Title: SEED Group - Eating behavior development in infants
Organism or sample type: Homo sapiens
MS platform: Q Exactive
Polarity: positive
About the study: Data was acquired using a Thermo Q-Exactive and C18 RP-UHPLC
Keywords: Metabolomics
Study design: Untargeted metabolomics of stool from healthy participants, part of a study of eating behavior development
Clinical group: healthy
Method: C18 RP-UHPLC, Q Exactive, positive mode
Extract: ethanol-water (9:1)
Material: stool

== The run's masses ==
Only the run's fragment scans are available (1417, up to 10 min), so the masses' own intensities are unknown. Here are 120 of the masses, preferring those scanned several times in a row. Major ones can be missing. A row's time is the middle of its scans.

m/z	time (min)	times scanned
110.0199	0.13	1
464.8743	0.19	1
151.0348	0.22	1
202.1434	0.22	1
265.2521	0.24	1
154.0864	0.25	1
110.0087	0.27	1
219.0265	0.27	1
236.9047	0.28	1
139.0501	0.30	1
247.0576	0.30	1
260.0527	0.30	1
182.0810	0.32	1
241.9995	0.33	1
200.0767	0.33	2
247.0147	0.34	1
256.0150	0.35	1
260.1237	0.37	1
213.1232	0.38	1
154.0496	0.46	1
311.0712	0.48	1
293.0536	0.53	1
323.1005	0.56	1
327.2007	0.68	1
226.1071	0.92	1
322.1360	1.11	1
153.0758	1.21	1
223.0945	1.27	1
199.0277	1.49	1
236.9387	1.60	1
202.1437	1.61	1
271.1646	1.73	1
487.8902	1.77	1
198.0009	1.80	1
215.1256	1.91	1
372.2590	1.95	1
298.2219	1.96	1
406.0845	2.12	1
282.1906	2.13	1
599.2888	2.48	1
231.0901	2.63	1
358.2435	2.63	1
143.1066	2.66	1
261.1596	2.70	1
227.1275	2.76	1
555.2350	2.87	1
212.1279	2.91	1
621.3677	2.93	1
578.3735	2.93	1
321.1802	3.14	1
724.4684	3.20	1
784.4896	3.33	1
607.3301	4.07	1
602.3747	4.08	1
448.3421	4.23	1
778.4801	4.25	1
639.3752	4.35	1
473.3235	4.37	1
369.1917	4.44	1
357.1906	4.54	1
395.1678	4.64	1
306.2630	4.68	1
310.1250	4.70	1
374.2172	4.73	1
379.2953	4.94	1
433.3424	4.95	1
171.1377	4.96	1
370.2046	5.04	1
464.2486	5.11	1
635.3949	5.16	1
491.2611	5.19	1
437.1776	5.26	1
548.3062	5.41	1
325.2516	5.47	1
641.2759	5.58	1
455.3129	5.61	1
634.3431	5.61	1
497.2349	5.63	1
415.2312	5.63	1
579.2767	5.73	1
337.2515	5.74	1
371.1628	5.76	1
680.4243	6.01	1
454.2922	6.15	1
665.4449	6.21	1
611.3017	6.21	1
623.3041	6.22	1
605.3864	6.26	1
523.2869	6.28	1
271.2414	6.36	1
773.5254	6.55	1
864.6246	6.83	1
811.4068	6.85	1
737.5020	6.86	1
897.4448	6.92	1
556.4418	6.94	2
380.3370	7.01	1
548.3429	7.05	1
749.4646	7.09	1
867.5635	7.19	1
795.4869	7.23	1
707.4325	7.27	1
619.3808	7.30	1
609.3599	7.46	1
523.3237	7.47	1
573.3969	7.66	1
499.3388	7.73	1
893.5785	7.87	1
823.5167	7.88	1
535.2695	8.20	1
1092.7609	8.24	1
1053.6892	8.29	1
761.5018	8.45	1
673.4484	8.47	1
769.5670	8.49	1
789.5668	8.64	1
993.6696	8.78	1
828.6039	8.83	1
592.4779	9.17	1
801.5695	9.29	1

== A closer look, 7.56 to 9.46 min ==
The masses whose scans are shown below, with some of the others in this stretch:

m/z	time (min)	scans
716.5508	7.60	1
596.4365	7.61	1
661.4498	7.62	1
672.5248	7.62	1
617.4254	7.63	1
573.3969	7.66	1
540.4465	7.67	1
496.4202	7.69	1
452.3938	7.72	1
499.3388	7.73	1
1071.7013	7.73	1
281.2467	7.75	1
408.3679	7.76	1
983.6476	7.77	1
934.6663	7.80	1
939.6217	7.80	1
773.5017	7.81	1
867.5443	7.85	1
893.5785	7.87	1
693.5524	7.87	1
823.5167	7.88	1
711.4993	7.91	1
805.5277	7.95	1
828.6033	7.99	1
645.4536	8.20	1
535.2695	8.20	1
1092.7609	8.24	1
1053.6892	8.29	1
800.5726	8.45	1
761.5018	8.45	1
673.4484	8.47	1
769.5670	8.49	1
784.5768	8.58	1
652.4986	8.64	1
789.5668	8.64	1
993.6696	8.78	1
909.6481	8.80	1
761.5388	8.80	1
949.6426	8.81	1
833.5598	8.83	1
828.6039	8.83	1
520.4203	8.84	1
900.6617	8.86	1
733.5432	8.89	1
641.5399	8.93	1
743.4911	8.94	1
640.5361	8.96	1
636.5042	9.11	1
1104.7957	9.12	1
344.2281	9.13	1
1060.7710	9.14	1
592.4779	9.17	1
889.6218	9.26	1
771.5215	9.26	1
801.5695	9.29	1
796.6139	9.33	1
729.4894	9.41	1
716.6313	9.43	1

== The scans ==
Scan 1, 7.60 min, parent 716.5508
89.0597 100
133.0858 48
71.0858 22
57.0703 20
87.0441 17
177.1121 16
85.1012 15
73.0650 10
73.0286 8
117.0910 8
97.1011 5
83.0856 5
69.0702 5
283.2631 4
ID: [M+NH4]+ of C36H74O12; a weak lead is CCCCCCCCCCCCCCOCCOCCOCCOCCOCCOCCOCCOCCOCCOCCOCCO or something close to it. Class: Organooxygen compounds.
Fragment ions:
- 57.0703 C4H9+
- 69.0702 C5H9+
- 71.0858 C5H11+
- 73.0286 C3H5O2+
- 73.0650 C4H9O+
- 83.0856 C6H11+
- 85.1012 C6H13+
- 87.0441 C4H7O2+
- 89.0597 C4H9O2+
- 97.1011 C7H13+
- 117.0910 C6H13O2+
- 177.1121 C8H17O4+
- 283.2631 C18H35O2+

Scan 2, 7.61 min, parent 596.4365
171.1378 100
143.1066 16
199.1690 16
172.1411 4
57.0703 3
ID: Tentatively CCCCCCCC(=O)OCCOCCOCCOCCOCCOCCOCCOC(=O)CCCCCCC (C30H58O10, [M+NH4]+).
Candidates for C30H58O10 [M+NH4]+, with the chance of each:
- CCCCCCCC(=O)OCCOCCOCCOCCOCCOCCOCCOC(=O)CCCCCCC 53%
- CCCCCCCCCC(=O)OCCOCCOCCOCCOCCOCCOCCOC(=O)CCCCC 22%
- CCCCCCCC(=O)OCCOCCOCCOCCOCCOCCOCCOC(=O)C(CC)CCCC 4%
- something else 21%
Fragment ions:
- 143.1066 C8H15O2+
- 171.1378 C10H19O2+
- 199.1690 C12H23O2+

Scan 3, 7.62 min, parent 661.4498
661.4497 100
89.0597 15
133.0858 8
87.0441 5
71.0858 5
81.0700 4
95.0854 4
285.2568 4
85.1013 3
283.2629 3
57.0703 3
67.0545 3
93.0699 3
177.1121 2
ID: Likely formula C33H66O11 ([M+Na]+, ion C33H66NaO11+). Another ion of the same compound would help confirm this.
Fragment ions:
- 57.0703 C4H9+
- 67.0545 C5H7+
- 71.0858 C5H11+
- 81.0700 C6H9+
- 85.1013 C6H13+
- 87.0441 C4H7O2+
- 89.0597 C4H9O2+
- 93.0699 C7H9+
- 95.0854 C7H11+
- 177.1121 C8H17O4+
- 283.2629 C18H35O2+
- 661.4497 precursor

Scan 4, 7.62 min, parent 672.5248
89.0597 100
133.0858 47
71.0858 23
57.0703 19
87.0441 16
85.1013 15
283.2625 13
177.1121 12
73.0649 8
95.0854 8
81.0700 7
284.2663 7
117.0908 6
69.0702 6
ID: [M+NH4]+ of C34H70O11; a weak lead is CCCCCCCCCCCCCCOCCOCCOCCOCCOCCOCCOCCOCCOCCOCCO or something close to it. Class: Organooxygen compounds.
Fragment ions:
- 57.0703 C4H9+
- 69.0702 C5H9+
- 71.0858 C5H11+
- 73.0649 C4H9O+
- 81.0700 C6H9+
- 85.1013 C6H13+
- 87.0441 C4H7O2+
- 89.0597 C4H9O2+
- 95.0854 C7H11+
- 117.0908 C6H13O2+
- 177.1121 C8H17O4+
- 283.2625 C18H35O2+

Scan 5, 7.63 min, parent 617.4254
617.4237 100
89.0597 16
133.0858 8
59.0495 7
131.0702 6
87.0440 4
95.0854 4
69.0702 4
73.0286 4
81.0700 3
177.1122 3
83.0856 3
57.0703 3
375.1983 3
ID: Likely formula C31H62O10 ([M+Na]+, ion C31H62NaO10+). Another ion of the same compound would help confirm this.
Fragment ions:
- 57.0703 C4H9+
- 59.0495 C3H7O+
- 69.0702 C5H9+
- 73.0286 C3H5O2+
- 81.0700 C6H9+
- 83.0856 C6H11+
- 87.0440 C4H7O2+
- 89.0597 C4H9O2+
- 95.0854 C7H11+
- 131.0702 C6H11O3+
- 177.1122 C8H17O4+
- 375.1983 C16H32NaO8+
- 617.4237 precursor

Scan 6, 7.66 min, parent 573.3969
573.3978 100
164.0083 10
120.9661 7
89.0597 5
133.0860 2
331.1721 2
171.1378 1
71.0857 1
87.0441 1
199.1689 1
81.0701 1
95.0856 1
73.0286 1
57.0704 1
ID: Likely formula C29H58O9 ([M+Na]+, ion C29H58NaO9+). Another ion of the same compound would help confirm this.
Fragment ions:
- 57.0704 C4H9+
- 71.0857 C5H11+
- 73.0286 C3H5O2+
- 81.0701 C6H9+
- 87.0441 C4H7O2+
- 89.0597 C4H9O2+
- 95.0856 C7H11+
- 171.1378 C10H19O2+
- 199.1689 C12H23O2+
- 331.1721 C14H28NaO7+
- 573.3978 precursor

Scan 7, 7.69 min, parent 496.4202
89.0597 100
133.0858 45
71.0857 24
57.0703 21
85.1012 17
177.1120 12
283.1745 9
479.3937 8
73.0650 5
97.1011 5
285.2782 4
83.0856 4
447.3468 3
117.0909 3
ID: [M+NH4]+ of C26H54O7; a weak lead is 3,6,9,12,15,18-Hexaoxadotriacontan-1-ol, CCCCCCCCCCCCCCOCCOCCOCCOCCOCCOCCO or something close to it.
Fragment ions:
- 57.0703 C4H9+
- 71.0857 C5H11+
- 73.0650 C4H9O+
- 85.1012 C6H13+
- 97.1011 C7H13+
- 283.1745 C12H27O7+
- 479.3937 C26H55O7+ (loss of NH3)

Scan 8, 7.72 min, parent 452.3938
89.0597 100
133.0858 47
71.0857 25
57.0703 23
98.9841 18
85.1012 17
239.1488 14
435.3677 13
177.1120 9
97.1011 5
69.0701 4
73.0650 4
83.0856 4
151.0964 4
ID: [M+NH4]+ of C24H50O6; a weak lead is CCCCCCCCCCCCCCOCCOCCOCCOCCOCCO or something close to it. Class: Organooxygen compounds.
Fragment ions:
- 57.0703 C4H9+
- 69.0701 C5H9+
- 71.0857 C5H11+
- 73.0650 C4H9O+
- 85.1012 C6H13+
- 97.1011 C7H13+
- 239.1488 C10H23O6+
- 435.3677 C24H51O6+ (loss of NH3)

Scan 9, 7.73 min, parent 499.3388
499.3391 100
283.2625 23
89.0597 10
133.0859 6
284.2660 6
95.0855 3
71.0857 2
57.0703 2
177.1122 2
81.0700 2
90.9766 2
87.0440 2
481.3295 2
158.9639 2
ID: Best ion formula, uncertain: C29H48NaO5+. The call may need more than this one scan.
Candidates for C29H48O5 [M+Na]+, with the chance of each:
- CC1=C(C)C(=O)C(CCC(C)(O)CCCC(C)CCCC(C)CCCC(C)C(=O)O)=C(C)C1=O 12%
- Cc1c(C)c2c(c(C)c1O)CCC(C)(CCCC(C)CCCC(C)(O)CCCC(C)C(=O)O)O2 (in silico) 5%
- something else 83%
Fragment ions:
- 57.0703 C4H9+
- 71.0857 C5H11+
- 81.0700 C6H9+
- 87.0440 C4H7O2+
- 95.0855 C7H11+
- 283.2625 C18H35O2+
- 481.3295 C29H46NaO4+ (loss of H2O)
- 499.3391 precursor

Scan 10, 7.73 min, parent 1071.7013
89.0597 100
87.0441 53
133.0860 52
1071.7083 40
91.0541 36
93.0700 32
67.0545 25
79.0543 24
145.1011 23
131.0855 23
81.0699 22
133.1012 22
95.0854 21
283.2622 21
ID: Likely formula C52H104O20 ([M+Na]+, ion C52H104NaO20+). Another ion of the same compound would help confirm this.
Fragment ions:
- 67.0545 C5H7+
- 79.0543 C6H7+
- 81.0699 C6H9+
- 87.0441 C4H7O2+
- 89.0597 C4H9O2+
- 91.0541 C7H7+
- 93.0700 C7H9+
- 95.0854 C7H11+
- 131.0855 C10H11+
- 145.1011 C11H13+
- 283.2622 C18H35O2+
- 1071.7083 precursor

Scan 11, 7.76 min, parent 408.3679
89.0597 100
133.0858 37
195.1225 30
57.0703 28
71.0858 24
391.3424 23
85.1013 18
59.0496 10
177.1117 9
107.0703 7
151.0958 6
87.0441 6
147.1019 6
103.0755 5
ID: [M+NH4]+ of C22H46O5; a weak lead is 2-[2-[2-(2-tetradecoxyethoxy)ethoxy]ethoxy]ethanol, CCCCCCCCCCCCCCOCCOCCOCCOCCO or something close to it. Class: Organooxygen compounds.
Fragment ions:
- 57.0703 C4H9+
- 59.0496 C3H7O+
- 71.0858 C5H11+
- 85.1013 C6H13+
- 87.0441 C4H7O2+
- 103.0755 C5H11O2+
- 107.0703 C4H11O3+
- 147.1019 C7H15O3+
- 151.0958 C6H15O4+
- 195.1225 C8H19O5+
- 391.3424 C22H47O5+ (loss of NH3)

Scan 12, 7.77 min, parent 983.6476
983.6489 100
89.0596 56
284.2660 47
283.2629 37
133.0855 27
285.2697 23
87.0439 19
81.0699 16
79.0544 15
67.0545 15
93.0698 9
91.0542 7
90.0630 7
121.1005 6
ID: Best ion formula, uncertain: C48H96NaO18+. Another ion of the same compound would help confirm this.
Fragment ions:
- 67.0545 C5H7+
- 79.0544 C6H7+
- 81.0699 C6H9+
- 87.0439 C4H7O2+
- 89.0596 C4H9O2+
- 91.0542 C7H7+
- 93.0698 C7H9+
- 121.1005 C9H13+
- 283.2629 C18H35O2+
- 983.6489 precursor

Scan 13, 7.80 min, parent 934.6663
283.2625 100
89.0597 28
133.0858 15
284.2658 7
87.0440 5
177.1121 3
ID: [M+NH4]+ of C46H92O17; probably CCCCCCCCCCCCCCCC(=O)OCCOCCOCCOCCOCCOCCOCCOCCOCCOCCOCCOCCOCCOCCOCCO or a near isomer.
Fragment ions:
- 87.0440 C4H7O2+
- 89.0597 C4H9O2+
- 283.2625 C18H35O2+

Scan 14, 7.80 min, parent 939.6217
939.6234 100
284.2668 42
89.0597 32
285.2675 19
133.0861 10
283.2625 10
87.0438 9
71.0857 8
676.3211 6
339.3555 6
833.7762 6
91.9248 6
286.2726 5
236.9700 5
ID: Elutes with scan 13, and the two masses fit one molecule, C46H92O17, as [M+NH4]+ there and [M+Na]+ here. The ion is then C46H92NaO17+.

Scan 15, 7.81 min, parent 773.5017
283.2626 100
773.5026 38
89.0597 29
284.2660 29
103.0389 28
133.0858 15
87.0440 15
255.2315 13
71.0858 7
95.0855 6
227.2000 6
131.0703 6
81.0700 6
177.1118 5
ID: Likely formula C39H74O13 ([M+Na]+, ion C39H74NaO13+). Another ion of the same compound would help confirm this.
Fragment ions:
- 71.0858 C5H11+
- 81.0700 C6H9+
- 87.0440 C4H7O2+
- 89.0597 C4H9O2+
- 95.0855 C7H11+
- 103.0389 C4H7O3+
- 131.0703 C6H11O3+
- 177.1118 C8H17O4+
- 227.2000 C14H27O2+
- 255.2315 C16H31O2+
- 283.2626 C18H35O2+
- 773.5026 precursor

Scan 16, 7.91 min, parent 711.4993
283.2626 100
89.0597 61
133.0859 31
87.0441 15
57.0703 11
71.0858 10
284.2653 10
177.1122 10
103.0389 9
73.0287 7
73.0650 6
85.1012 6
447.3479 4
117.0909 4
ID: By mass alone: 103.0389 C4H7O3+, 89.0597 C4H9O2+, 87.0441 C4H7O2+, 85.1012 C6H13+, 73.0650 C4H9O+, 73.0287 C3H5O2+, 71.0858 C5H11+, 57.0703 C4H9+. Possible markers: 89.0597 (polyethylene glycol unit). Tentative formulas, best first: C35H71N2O12+, score 0.09. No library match.

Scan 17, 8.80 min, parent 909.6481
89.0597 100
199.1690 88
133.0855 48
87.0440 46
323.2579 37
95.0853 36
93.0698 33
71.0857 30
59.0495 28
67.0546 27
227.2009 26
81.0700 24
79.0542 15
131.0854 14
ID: Likely formula C46H94O15 ([M+Na]+, ion C46H94NaO15+). Class: Organooxygen compounds. Another ion of the same compound would help confirm this.
Fragment ions:
- 59.0495 C3H7O+
- 67.0546 C5H7+
- 71.0857 C5H11+
- 79.0542 C6H7+
- 81.0700 C6H9+
- 87.0440 C4H7O2+
- 89.0597 C4H9O2+
- 93.0698 C7H9+
- 95.0853 C7H11+
- 131.0854 C10H11+
- 199.1690 C12H23O2+
- 227.2009 C14H27O2+
- 323.2579 C20H35O3+

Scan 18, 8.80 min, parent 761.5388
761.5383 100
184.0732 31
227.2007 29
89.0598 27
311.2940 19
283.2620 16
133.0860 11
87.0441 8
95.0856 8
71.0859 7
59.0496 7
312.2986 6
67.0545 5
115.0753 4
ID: By mass alone: 95.0856 C7H11+, 89.0598 C4H9O2+, 87.0441 C4H7O2+, 71.0859 C5H11+, 67.0545 C5H7+, 59.0496 C3H7O+. Possible markers: 89.0598 (polyethylene glycol unit). No confident formula. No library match.

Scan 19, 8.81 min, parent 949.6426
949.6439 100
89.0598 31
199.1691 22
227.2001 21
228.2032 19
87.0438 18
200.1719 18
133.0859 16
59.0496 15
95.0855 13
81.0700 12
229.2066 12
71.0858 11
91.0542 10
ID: Likely formula C48H94O16 ([M+Na]+, ion C48H94NaO16+). Another ion of the same compound would help confirm this.
Fragment ions:
- 59.0496 C3H7O+
- 71.0858 C5H11+
- 81.0700 C6H9+
- 87.0438 C4H7O2+
- 89.0598 C4H9O2+
- 91.0542 C7H7+
- 95.0855 C7H11+
- 199.1691 C12H23O2+
- 227.2001 C14H27O2+
- 949.6439 precursor

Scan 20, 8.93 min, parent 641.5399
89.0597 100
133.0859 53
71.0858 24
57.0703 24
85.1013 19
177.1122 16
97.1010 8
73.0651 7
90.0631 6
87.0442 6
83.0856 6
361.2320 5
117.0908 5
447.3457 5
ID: Likely formula C34H70O9 ([M+NH4]+, ion C34H74NO9+). The selected precursor is its M+1 isotope peak.

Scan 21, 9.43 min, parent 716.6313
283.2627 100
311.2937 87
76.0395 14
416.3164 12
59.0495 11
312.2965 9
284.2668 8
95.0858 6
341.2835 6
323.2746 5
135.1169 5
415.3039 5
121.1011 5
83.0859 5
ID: By mass alone: 135.1169 C10H15+, 95.0858 C7H11+, 76.0395 C2H6NO2+, 59.0495 C3H7O+. Tentative formulas, best first: C49H82NO2+, score 0.31. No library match.

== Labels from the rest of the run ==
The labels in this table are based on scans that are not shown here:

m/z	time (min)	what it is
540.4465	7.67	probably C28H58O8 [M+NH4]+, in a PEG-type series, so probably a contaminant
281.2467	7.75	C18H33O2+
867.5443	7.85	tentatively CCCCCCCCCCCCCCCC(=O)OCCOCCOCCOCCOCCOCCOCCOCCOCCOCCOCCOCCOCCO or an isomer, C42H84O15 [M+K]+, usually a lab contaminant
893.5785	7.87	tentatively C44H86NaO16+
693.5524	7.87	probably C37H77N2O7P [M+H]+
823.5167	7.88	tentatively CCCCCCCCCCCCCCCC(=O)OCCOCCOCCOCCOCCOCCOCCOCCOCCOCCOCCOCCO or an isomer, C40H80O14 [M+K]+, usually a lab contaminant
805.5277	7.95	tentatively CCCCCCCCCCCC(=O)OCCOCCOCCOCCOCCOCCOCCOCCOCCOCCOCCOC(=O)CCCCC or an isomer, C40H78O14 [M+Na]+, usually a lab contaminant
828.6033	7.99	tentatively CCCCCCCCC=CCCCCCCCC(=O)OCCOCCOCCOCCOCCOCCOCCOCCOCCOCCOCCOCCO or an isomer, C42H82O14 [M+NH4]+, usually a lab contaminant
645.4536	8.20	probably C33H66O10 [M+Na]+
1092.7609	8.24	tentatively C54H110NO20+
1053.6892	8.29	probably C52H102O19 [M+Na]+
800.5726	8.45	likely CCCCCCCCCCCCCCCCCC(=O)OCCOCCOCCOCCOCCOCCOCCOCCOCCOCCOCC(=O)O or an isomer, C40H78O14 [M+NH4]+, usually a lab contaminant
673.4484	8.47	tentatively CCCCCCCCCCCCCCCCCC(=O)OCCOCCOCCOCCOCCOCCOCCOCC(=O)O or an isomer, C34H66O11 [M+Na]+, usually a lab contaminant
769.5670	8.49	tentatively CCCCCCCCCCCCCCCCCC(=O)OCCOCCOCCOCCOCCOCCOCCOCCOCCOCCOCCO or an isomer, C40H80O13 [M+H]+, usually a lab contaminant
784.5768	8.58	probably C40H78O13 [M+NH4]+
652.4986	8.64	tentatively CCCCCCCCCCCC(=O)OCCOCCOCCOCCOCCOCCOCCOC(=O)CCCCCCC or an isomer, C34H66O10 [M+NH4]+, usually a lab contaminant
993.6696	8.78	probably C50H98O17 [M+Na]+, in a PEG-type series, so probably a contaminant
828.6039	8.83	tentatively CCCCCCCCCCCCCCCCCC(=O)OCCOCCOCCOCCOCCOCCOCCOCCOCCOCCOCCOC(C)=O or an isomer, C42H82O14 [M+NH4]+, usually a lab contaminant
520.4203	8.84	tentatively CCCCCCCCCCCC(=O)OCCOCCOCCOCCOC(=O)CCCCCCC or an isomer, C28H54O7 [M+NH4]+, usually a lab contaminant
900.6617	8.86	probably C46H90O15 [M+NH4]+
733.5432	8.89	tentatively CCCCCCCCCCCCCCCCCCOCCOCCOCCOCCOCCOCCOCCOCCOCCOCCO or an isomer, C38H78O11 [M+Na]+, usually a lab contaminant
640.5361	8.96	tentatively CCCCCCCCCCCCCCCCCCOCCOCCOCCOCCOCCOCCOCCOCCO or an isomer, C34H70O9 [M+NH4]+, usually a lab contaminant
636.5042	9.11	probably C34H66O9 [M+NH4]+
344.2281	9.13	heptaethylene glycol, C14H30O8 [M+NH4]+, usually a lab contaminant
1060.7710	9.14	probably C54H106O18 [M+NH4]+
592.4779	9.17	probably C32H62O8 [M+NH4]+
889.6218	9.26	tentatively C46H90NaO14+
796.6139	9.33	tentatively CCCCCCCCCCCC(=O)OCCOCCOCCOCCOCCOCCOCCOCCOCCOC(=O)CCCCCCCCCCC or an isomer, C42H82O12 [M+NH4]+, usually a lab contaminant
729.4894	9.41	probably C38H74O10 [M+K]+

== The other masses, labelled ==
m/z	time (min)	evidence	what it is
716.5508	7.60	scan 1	tentatively CCCCCCCCCCCCCCOCCOCCOCCOCCOCCOCCOCCOCCOCCOCCOCCO or an isomer, C36H74O12 [M+NH4]+, usually a lab contaminant
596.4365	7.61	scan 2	tentatively CCCCCCCC(=O)OCCOCCOCCOCCOCCOCCOCCOC(=O)CCCCCCC, C30H58O10 [M+NH4]+, usually a lab contaminant
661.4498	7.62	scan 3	probably C33H66O11 [M+Na]+
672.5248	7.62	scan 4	tentatively CCCCCCCCCCCCCCOCCOCCOCCOCCOCCOCCOCCOCCOCCOCCO or an isomer, C34H70O11 [M+NH4]+, usually a lab contaminant
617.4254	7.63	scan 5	probably C31H62O10 [M+Na]+
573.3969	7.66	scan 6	probably C29H58O9 [M+Na]+
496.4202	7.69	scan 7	tentatively 3,6,9,12,15,18-Hexaoxadotriacontan-1-ol or an isomer, C26H54O7 [M+NH4]+, usually a lab contaminant
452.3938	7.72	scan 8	tentatively CCCCCCCCCCCCCCOCCOCCOCCOCCOCCO or an isomer, C24H50O6 [M+NH4]+, usually a lab contaminant
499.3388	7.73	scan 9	tentatively C29H48NaO5+
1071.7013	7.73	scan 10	probably C52H104O20 [M+Na]+
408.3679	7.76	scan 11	tentatively 2-[2-[2-(2-tetradecoxyethoxy)ethoxy]ethoxy]ethanol or an isomer, C22H46O5 [M+NH4]+, usually a lab contaminant
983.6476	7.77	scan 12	tentatively C48H96NaO18+
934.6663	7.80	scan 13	likely CCCCCCCCCCCCCCCC(=O)OCCOCCOCCOCCOCCOCCOCCOCCOCCOCCOCCOCCOCCOCCOCCO or an isomer, C46H92O17 [M+NH4]+, usually a lab contaminant
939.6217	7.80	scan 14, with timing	probably [M+Na]+ of the molecule that gives 934.6663 (C46H92O17), usually a lab contaminant
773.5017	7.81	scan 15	probably C39H74O13 [M+Na]+
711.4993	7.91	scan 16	unassigned
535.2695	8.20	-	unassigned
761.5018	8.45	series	likely an ethoxylated polymer, in a series with steps of C2H4O
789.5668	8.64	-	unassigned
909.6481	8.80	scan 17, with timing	probably C46H94O15 [M+Na]+, though it may just be [M+H-H2O]+ of the molecule that gives 949.6426 (C48H94O16)
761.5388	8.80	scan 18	unassigned
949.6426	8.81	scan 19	probably C48H94O16 [M+Na]+, in a PEG-type series, so probably a contaminant
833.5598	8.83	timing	probably [M+Na]+ of the molecule that gives 828.6039 (C42H82O14), usually a lab contaminant
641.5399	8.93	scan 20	perhaps an isotope peak of C34H74NO9+
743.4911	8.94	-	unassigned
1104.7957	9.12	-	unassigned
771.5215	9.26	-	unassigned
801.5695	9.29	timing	probably [M+Na]+ of the molecule that gives 796.6139 (C42H82O12), usually a lab contaminant
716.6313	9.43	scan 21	unassigned

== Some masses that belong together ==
- At 7.80 min, 2 masses probably come from one molecule, likely CCCCCCCCCCCCCCCC(=O)OCCOCCOCCOCCOCCOCCOCCOCCOCCOCCOCCOCCOCCOCCOCCO or an isomer (C46H92O17), usually a lab contaminant: 934.6663 [M+NH4]+ and 939.6217 [M+Na]+.
- At 8.83 min, 2 masses probably come from one molecule, tentatively CCCCCCCCCCCCCCCCCC(=O)OCCOCCOCCOCCOCCOCCOCCOCCOCCOCCOCCOC(C)=O or an isomer (C42H82O14), usually a lab contaminant: 828.6039 [M+NH4]+ and 833.5598 [M+Na]+.
- At 9.33 min, 2 masses probably come from one molecule, tentatively CCCCCCCCCCCC(=O)OCCOCCOCCOCCOCCOCCOCCOCCOCCOC(=O)CCCCCCCCCCC or an isomer (C42H82O12), usually a lab contaminant: 796.6139 [M+NH4]+ and 801.5695 [M+Na]+.